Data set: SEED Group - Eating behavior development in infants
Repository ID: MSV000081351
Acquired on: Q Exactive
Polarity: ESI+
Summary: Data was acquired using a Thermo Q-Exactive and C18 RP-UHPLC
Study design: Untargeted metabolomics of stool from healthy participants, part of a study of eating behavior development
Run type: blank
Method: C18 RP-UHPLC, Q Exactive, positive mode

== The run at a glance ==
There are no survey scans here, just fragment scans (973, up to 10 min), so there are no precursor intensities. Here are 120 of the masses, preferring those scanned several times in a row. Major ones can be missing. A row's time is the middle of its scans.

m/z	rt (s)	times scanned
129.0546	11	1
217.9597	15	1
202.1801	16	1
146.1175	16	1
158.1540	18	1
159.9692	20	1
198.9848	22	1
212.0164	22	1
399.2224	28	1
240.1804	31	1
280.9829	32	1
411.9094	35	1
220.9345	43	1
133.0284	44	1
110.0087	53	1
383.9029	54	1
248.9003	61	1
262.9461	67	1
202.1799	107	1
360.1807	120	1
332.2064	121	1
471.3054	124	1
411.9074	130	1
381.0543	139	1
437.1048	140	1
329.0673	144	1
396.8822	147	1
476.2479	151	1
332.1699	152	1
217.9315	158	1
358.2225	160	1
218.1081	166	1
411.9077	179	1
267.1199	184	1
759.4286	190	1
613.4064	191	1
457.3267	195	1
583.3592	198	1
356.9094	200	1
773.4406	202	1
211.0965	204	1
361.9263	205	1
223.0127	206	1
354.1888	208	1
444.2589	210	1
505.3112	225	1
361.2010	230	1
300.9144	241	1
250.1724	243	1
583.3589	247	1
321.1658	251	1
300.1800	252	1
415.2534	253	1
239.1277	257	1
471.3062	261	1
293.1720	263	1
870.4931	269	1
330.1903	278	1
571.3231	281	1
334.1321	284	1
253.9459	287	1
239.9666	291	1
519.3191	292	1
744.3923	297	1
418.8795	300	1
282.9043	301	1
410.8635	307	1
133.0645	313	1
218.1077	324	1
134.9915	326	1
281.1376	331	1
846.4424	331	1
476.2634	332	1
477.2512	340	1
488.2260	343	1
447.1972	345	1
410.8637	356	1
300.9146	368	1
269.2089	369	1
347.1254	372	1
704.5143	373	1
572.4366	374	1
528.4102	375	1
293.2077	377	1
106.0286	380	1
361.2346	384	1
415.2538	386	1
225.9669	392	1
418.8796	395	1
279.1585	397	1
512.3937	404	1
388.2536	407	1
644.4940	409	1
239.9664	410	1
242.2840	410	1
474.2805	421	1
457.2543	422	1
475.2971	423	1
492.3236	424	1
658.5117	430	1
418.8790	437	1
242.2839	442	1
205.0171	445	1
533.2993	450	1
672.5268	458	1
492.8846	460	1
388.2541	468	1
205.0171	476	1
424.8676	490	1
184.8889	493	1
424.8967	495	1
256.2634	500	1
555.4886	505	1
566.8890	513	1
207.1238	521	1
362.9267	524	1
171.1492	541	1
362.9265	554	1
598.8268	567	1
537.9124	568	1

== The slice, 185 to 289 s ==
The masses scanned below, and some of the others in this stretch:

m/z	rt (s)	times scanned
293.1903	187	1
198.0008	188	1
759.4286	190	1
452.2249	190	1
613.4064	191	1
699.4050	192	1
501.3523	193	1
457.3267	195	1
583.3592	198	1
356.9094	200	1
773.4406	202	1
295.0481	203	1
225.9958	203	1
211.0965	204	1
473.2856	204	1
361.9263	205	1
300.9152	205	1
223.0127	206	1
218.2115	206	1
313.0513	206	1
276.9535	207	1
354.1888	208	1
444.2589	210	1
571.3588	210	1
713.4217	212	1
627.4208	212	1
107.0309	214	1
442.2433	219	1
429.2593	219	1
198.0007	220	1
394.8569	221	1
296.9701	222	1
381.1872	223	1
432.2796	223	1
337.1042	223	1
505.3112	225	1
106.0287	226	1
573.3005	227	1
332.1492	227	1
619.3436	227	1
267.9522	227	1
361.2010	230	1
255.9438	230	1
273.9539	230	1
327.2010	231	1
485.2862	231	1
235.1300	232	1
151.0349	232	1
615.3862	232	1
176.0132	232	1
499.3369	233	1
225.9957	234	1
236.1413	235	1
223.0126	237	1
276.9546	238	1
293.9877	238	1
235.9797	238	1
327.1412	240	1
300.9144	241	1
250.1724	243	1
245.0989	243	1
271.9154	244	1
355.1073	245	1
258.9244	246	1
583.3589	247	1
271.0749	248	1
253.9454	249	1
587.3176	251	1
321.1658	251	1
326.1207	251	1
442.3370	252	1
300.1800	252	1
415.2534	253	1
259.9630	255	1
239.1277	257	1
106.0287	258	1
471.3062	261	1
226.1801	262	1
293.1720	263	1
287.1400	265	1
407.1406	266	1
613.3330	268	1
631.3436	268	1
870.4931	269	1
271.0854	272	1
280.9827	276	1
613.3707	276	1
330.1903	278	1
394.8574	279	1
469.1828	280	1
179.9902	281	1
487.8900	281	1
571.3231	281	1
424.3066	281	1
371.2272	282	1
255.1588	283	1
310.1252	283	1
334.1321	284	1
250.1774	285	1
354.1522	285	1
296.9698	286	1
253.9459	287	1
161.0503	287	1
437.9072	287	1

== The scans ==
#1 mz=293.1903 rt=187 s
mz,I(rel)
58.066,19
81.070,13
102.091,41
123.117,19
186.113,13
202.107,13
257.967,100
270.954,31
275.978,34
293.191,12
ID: Low-mass fragments fit 123.117 C9H15+, 102.091 C5H12NO+, 81.070 C6H9+, 58.066 C3H8N+.

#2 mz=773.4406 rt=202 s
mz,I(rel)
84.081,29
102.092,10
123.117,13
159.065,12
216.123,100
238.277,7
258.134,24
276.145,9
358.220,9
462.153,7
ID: Low-mass fragments fit 123.117 C9H15+, 102.092 C5H12NO+, 84.081 C5H10N+.

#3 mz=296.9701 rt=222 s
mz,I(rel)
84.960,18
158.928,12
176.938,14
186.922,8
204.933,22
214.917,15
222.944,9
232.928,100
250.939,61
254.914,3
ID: Reads as inorganic or metal-containing ion.

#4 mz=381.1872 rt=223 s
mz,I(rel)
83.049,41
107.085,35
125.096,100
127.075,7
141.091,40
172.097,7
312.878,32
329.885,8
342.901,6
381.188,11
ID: Low-mass fragments fit 141.091 C8H13O2+, 107.085 C8H11+. Candidate ion formulas, none certain: C15H29N2O9+, score 0.24.

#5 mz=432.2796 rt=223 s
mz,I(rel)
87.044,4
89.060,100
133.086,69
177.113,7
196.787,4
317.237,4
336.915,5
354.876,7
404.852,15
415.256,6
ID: [M+NH4]+ of C18H38O10, probably Nonaethylene glycol, OCCOCCOCCOCCOCCOCCOCCOCCOCCO. Class: Organooxygen compounds.
Annotated peaks: 87.044 = C4H7O2+ | 89.060 = C4H9O2+ | 133.086 = C6H13O3+ | 177.113 = C8H17O4+ | 415.256 = C18H39O10+ (loss of NH3)
Chance of each structure for C18H38O10 [M+NH4]+: Nonaethylene glycol, OCCOCCOCCOCCOCCOCCOCCOCCOCCO, p=0.86 | none of these, p=0.14

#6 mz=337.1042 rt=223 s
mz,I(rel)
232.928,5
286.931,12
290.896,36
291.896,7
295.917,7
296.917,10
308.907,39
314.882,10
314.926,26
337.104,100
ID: Tentative composition C18H18NaO5+. This ion alone may not settle the call. Much of the strong signal is not assigned to this ion.

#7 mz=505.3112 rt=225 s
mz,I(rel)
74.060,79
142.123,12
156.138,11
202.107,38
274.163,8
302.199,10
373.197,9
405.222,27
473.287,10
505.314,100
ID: Mass differences fit CH4O to 473.287. Low-mass fragments fit 142.123 C8H16NO+, 74.060 C3H8NO+.

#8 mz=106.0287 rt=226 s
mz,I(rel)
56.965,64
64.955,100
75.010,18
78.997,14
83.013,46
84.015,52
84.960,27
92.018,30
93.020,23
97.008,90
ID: Unassigned.

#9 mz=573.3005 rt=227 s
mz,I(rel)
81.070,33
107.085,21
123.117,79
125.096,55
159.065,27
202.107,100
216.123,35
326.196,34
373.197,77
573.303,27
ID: Low-mass fragments fit 125.096 C8H13O+, 123.117 C9H15+, 107.085 C8H11+, 81.070 C6H9+. Candidate ion formulas, none certain: C27H45N2O11+, score 0.32.

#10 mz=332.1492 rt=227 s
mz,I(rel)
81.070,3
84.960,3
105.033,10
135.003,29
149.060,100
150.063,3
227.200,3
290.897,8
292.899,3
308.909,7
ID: [M+NH4]+ of C18H18O5, probably Diethylene glycol dibenzoate, O=C(OCCOCCOC(=O)c1ccccc1)c1ccccc1. A better scan would help confirm this.
Annotated peaks: 105.033 = C7H5O+ benzoyl | 149.060 = C9H9O2+
Chance of each structure for C18H18O5 [M+NH4]+: Diethylene glycol dibenzoate, O=C(OCCOCCOC(=O)c1ccccc1)c1ccccc1, p=0.74 | none of these, p=0.26

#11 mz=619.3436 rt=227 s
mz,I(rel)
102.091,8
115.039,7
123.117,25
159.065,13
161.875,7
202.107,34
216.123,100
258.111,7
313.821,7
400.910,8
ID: Low-mass fragments fit 123.117 C9H15+, 115.039 C5H7O3+. Candidate ion formulas, none certain: C29H51N2O12+, score 0.15.

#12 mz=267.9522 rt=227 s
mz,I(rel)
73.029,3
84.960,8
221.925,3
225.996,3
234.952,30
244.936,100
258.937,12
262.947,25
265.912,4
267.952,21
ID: Reads as inorganic or metal-containing ion.

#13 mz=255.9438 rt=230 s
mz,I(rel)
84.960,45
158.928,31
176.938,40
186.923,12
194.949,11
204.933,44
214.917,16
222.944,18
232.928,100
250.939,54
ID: Reads as inorganic or metal-containing ion.

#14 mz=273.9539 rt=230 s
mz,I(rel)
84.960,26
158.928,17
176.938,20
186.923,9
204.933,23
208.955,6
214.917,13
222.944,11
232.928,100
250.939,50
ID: Reads as inorganic or metal-containing ion.

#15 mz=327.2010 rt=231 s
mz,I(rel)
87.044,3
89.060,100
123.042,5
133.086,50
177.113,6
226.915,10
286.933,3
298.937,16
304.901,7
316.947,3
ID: [M+H]+ of C14H30O8, probably heptaethylene glycol, OCCOCCOCCOCCOCCOCCOCCO. Class: Organooxygen compounds. A better scan would help confirm this.
Annotated peaks: 89.060 = C4H9O2+ | 133.086 = C6H13O3+ | 177.113 = C8H17O4+
Chance of each structure for C14H30O8 [M+H]+: heptaethylene glycol, OCCOCCOCCOCCOCCOCCOCCO, p=0.81 | none of these, p=0.19

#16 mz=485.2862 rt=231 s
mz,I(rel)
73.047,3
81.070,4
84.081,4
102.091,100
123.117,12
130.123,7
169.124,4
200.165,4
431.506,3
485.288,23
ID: Tentative composition C27H42NaO6+. This ion alone may not settle the call. Much of the strong signal is not assigned to this ion.

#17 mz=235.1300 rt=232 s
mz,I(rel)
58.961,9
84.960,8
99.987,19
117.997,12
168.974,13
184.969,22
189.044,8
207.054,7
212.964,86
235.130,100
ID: Tentative composition C12H20NaO3+. A better scan would help confirm this.

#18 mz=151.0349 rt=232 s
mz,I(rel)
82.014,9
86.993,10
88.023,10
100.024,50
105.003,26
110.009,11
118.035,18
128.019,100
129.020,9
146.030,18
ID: Likely magnesium adduct ion: MgC5H7N2O2+. A better scan would help confirm this.

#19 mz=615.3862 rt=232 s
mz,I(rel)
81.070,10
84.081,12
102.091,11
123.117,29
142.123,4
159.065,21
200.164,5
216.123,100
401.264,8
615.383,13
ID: Low-mass fragments fit 123.117 C9H15+, 102.091 C5H12NO+, 84.081 C5H10N+, 81.070 C6H9+. Candidate ion formulas, none certain: C31H55N2O10+, score 0.12.

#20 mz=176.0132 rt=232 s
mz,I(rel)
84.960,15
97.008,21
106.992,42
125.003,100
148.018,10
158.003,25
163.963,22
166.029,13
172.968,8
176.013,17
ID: Likely calcium adduct ion: CaC6H6N3O+.

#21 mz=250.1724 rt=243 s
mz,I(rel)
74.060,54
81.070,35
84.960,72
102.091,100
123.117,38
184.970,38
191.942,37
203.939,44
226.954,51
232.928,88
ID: Not annotated.

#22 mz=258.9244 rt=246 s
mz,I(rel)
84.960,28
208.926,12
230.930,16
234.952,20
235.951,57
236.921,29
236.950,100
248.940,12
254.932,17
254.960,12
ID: Reads as inorganic or metal-containing ion.

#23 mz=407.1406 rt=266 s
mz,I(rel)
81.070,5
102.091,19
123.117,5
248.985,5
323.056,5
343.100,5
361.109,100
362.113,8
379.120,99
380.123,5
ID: Low-mass fragments fit 123.117 C9H15+, 102.091 C5H12NO+.

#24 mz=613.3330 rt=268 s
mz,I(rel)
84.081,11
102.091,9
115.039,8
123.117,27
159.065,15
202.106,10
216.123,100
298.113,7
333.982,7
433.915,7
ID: Low-mass fragments fit 123.117 C9H15+, 115.039 C5H7O3+, 84.081 C5H10N+. Candidate ion formulas, none certain: C30H49N2O11+, score 0.22.

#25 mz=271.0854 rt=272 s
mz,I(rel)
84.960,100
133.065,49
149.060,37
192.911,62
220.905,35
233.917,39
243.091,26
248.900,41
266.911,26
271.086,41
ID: Mass differences fit CO to 243.091.

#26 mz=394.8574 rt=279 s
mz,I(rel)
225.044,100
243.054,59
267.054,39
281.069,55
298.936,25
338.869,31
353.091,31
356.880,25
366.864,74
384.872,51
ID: Reads as inorganic or metal-containing ion. A better scan would help confirm this.

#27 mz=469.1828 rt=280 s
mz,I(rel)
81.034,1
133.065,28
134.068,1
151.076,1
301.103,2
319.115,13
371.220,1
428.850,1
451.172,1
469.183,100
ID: Tentative composition C24H30NaO8+.
Annotated peaks: 133.065 = C9H9O+ | 319.115 = C15H20NaO6+ | 451.172 = C24H28NaO7+ (loss of H2O) | 469.183 = C24H30NaO8+ (precursor)

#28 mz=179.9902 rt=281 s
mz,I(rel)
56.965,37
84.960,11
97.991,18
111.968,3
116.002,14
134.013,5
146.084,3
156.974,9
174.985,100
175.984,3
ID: Likely calcium adduct ion: CaC5H6N3S+.

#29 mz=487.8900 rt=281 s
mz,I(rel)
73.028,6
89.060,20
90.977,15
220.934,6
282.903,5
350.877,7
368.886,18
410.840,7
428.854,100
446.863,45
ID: Reads as inorganic or metal-containing ion.

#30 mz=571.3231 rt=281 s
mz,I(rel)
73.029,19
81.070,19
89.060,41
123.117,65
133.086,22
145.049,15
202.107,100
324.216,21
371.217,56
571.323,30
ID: Low-mass fragments fit 123.117 C9H15+, 89.060 C4H9O2+, 81.070 C6H9+, 73.029 C3H5O2+. Candidate ion formulas, none certain: C28H47N2O10+, score 0.22.

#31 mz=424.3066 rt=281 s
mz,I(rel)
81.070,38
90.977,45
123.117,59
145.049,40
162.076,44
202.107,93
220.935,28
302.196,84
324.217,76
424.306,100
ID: Tentative composition C24H42NO5+. A better scan would help confirm this.
Annotated peaks: 81.070 = C6H9+ | 123.117 = C9H15+ | 145.049 = C6H9O4+ | 162.076 = C6H12NO4+ | 202.107 = C9H16NO4+ | 302.196 = C15H28NO5+ | 324.217 = C18H30NO4+ | 424.306 = C24H42NO5+ (precursor)

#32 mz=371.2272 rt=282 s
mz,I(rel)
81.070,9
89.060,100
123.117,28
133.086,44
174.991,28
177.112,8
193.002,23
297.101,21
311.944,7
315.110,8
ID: Tentative composition C16H35O9+.
Annotated peaks: 81.070 = C6H9+ | 89.060 = C4H9O2+ | 123.117 = C9H15+ | 133.086 = C6H13O3+ | 177.112 = C8H17O4+

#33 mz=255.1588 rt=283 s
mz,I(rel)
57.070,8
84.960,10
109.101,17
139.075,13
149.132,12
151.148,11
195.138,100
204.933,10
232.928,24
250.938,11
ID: Ion C14H23O4+, likely [M+H]+ of C14H22O4; structure open.
Annotated peaks: 57.070 = C4H9+ | 109.101 = C8H13+ | 139.075 = C8H11O2+ | 149.132 = C11H17+ | 151.148 = C11H19+ | 195.138 = C12H19O2+ (loss of C2H4O2)

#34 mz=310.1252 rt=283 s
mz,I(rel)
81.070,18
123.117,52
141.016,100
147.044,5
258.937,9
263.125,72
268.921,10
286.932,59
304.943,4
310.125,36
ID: Tentative composition C13H21NNaO6+.
Annotated peaks: 81.070 = C6H9+ | 123.117 = C9H15+ | 141.016 = C4H6NaO4+ | 147.044 = C9H7O2+ | 310.125 = C13H21NNaO6+ (precursor)

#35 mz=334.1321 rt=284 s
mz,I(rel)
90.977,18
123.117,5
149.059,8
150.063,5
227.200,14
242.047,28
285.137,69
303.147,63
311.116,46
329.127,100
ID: Reads as metal adduct ion.

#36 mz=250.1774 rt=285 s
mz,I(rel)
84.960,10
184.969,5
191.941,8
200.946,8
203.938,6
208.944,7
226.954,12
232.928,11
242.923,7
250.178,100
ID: Reads as inorganic or metal-containing ion.

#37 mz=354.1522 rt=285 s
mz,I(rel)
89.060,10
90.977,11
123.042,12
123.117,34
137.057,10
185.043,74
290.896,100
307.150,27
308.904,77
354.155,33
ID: Low-mass fragments fit 123.117 C9H15+, 89.060 C4H9O2+.

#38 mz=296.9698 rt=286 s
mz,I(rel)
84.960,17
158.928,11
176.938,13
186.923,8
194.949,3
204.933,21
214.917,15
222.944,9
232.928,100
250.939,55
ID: Reads as inorganic or metal-containing ion.

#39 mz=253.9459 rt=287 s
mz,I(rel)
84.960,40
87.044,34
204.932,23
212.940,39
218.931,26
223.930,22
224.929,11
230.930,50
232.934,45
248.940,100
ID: Reads as inorganic or metal-containing ion.

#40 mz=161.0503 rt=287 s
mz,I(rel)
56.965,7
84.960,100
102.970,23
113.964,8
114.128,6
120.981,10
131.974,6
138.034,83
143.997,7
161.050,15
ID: Unassigned.

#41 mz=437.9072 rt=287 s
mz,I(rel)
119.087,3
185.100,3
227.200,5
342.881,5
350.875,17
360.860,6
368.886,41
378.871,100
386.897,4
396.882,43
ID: Reads as inorganic or metal-containing ion.

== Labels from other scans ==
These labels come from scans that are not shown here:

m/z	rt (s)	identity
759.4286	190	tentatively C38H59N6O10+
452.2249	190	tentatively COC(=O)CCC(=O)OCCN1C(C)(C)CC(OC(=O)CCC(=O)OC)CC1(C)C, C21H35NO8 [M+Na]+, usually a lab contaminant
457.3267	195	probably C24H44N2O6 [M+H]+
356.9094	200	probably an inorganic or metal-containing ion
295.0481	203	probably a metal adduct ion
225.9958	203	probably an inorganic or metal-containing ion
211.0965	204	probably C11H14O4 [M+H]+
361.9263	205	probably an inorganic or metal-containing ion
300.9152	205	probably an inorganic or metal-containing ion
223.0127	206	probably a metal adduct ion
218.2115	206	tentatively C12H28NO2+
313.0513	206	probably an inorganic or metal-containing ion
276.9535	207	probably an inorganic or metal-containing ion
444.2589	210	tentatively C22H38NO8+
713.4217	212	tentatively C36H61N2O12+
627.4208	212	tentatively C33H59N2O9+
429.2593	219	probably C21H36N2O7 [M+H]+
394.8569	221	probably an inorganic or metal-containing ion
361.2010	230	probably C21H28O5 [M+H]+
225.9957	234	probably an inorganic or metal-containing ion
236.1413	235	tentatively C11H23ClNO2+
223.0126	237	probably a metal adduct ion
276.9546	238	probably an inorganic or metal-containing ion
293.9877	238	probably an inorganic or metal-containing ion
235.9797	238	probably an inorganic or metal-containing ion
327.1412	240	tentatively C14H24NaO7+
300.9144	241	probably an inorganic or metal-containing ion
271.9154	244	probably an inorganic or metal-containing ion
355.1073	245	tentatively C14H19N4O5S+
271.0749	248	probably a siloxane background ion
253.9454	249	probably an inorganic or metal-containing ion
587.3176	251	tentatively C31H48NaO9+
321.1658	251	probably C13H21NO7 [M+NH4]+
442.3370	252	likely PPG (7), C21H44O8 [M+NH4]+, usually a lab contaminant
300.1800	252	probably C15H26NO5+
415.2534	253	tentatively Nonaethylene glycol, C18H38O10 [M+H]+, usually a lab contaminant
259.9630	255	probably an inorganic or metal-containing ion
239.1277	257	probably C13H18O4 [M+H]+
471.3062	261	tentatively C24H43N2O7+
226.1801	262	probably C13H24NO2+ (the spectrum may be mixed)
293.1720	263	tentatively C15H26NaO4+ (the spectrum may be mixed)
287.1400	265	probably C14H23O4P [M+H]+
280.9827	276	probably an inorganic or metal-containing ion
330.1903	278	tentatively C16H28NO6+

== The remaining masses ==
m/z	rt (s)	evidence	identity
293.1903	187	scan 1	unassigned
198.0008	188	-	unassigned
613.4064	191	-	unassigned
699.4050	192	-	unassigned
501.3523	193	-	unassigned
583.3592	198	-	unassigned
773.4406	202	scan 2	unassigned
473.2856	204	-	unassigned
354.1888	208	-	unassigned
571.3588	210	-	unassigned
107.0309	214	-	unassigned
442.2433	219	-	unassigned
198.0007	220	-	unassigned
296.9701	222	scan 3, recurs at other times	probably an inorganic or metal-containing ion (perhaps background, or a peak's tail)
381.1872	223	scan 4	unassigned
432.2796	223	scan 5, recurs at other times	likely Nonaethylene glycol, C18H38O10 [M+NH4]+, usually a lab contaminant (perhaps background, or a peak's tail)
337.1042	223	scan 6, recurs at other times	tentatively C18H18NaO5+ (the spectrum may be mixed) (perhaps background, or a peak's tail)
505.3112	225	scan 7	unassigned
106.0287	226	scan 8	unassigned
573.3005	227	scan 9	unassigned
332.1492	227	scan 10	likely Diethylene glycol dibenzoate, C18H18O5 [M+NH4]+, usually a lab contaminant
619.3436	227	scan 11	unassigned
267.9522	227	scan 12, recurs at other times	probably an inorganic or metal-containing ion (perhaps background, or a peak's tail)
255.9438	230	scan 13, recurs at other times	probably an inorganic or metal-containing ion (perhaps background, or a peak's tail)
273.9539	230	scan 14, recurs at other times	probably an inorganic or metal-containing ion (perhaps background, or a peak's tail)
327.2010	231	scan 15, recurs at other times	likely heptaethylene glycol, C14H30O8 [M+H]+, usually a lab contaminant (perhaps background, or a peak's tail)
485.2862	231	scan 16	tentatively C27H42NaO6+ (the spectrum may be mixed)
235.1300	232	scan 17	tentatively C12H20NaO3+
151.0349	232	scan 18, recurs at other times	probably a magnesium adduct ion (perhaps background, or a peak's tail)
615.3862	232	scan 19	unassigned
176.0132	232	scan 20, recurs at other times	probably a calcium adduct ion (perhaps background, or a peak's tail)
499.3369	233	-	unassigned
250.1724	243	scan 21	unassigned
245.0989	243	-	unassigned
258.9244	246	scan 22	probably an inorganic or metal-containing ion
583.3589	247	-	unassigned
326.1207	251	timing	probably [M+Na]+ of the molecule that gives 321.1658 (C13H21NO7)
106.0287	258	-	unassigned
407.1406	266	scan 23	unassigned
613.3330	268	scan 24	unassigned
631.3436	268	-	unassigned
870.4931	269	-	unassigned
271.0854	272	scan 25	unassigned
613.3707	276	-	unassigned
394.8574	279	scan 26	probably an inorganic or metal-containing ion
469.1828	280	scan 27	tentatively C24H30NaO8+
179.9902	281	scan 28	probably a calcium adduct ion
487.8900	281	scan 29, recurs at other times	probably an inorganic or metal-containing ion (perhaps background, or a peak's tail)
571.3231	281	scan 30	unassigned
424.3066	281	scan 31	tentatively C24H42NO5+
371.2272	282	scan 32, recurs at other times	tentatively C16H35O9+ (perhaps background, or a peak's tail)
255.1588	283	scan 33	probably C14H22O4 [M+H]+
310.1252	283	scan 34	tentatively C13H21NNaO6+
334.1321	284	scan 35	probably a metal adduct ion
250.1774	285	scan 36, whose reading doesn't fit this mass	unassigned
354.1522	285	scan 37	unassigned
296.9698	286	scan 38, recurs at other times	probably an inorganic or metal-containing ion (perhaps background, or a peak's tail)
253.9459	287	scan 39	probably an inorganic or metal-containing ion
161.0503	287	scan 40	unassigned
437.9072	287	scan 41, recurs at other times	probably an inorganic or metal-containing ion (perhaps background, or a peak's tail)

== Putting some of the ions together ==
- At 251 s, 2 masses probably come from one molecule, C13H21NO7: 321.1658 [M+NH4]+ and 326.1207 [M+Na]+.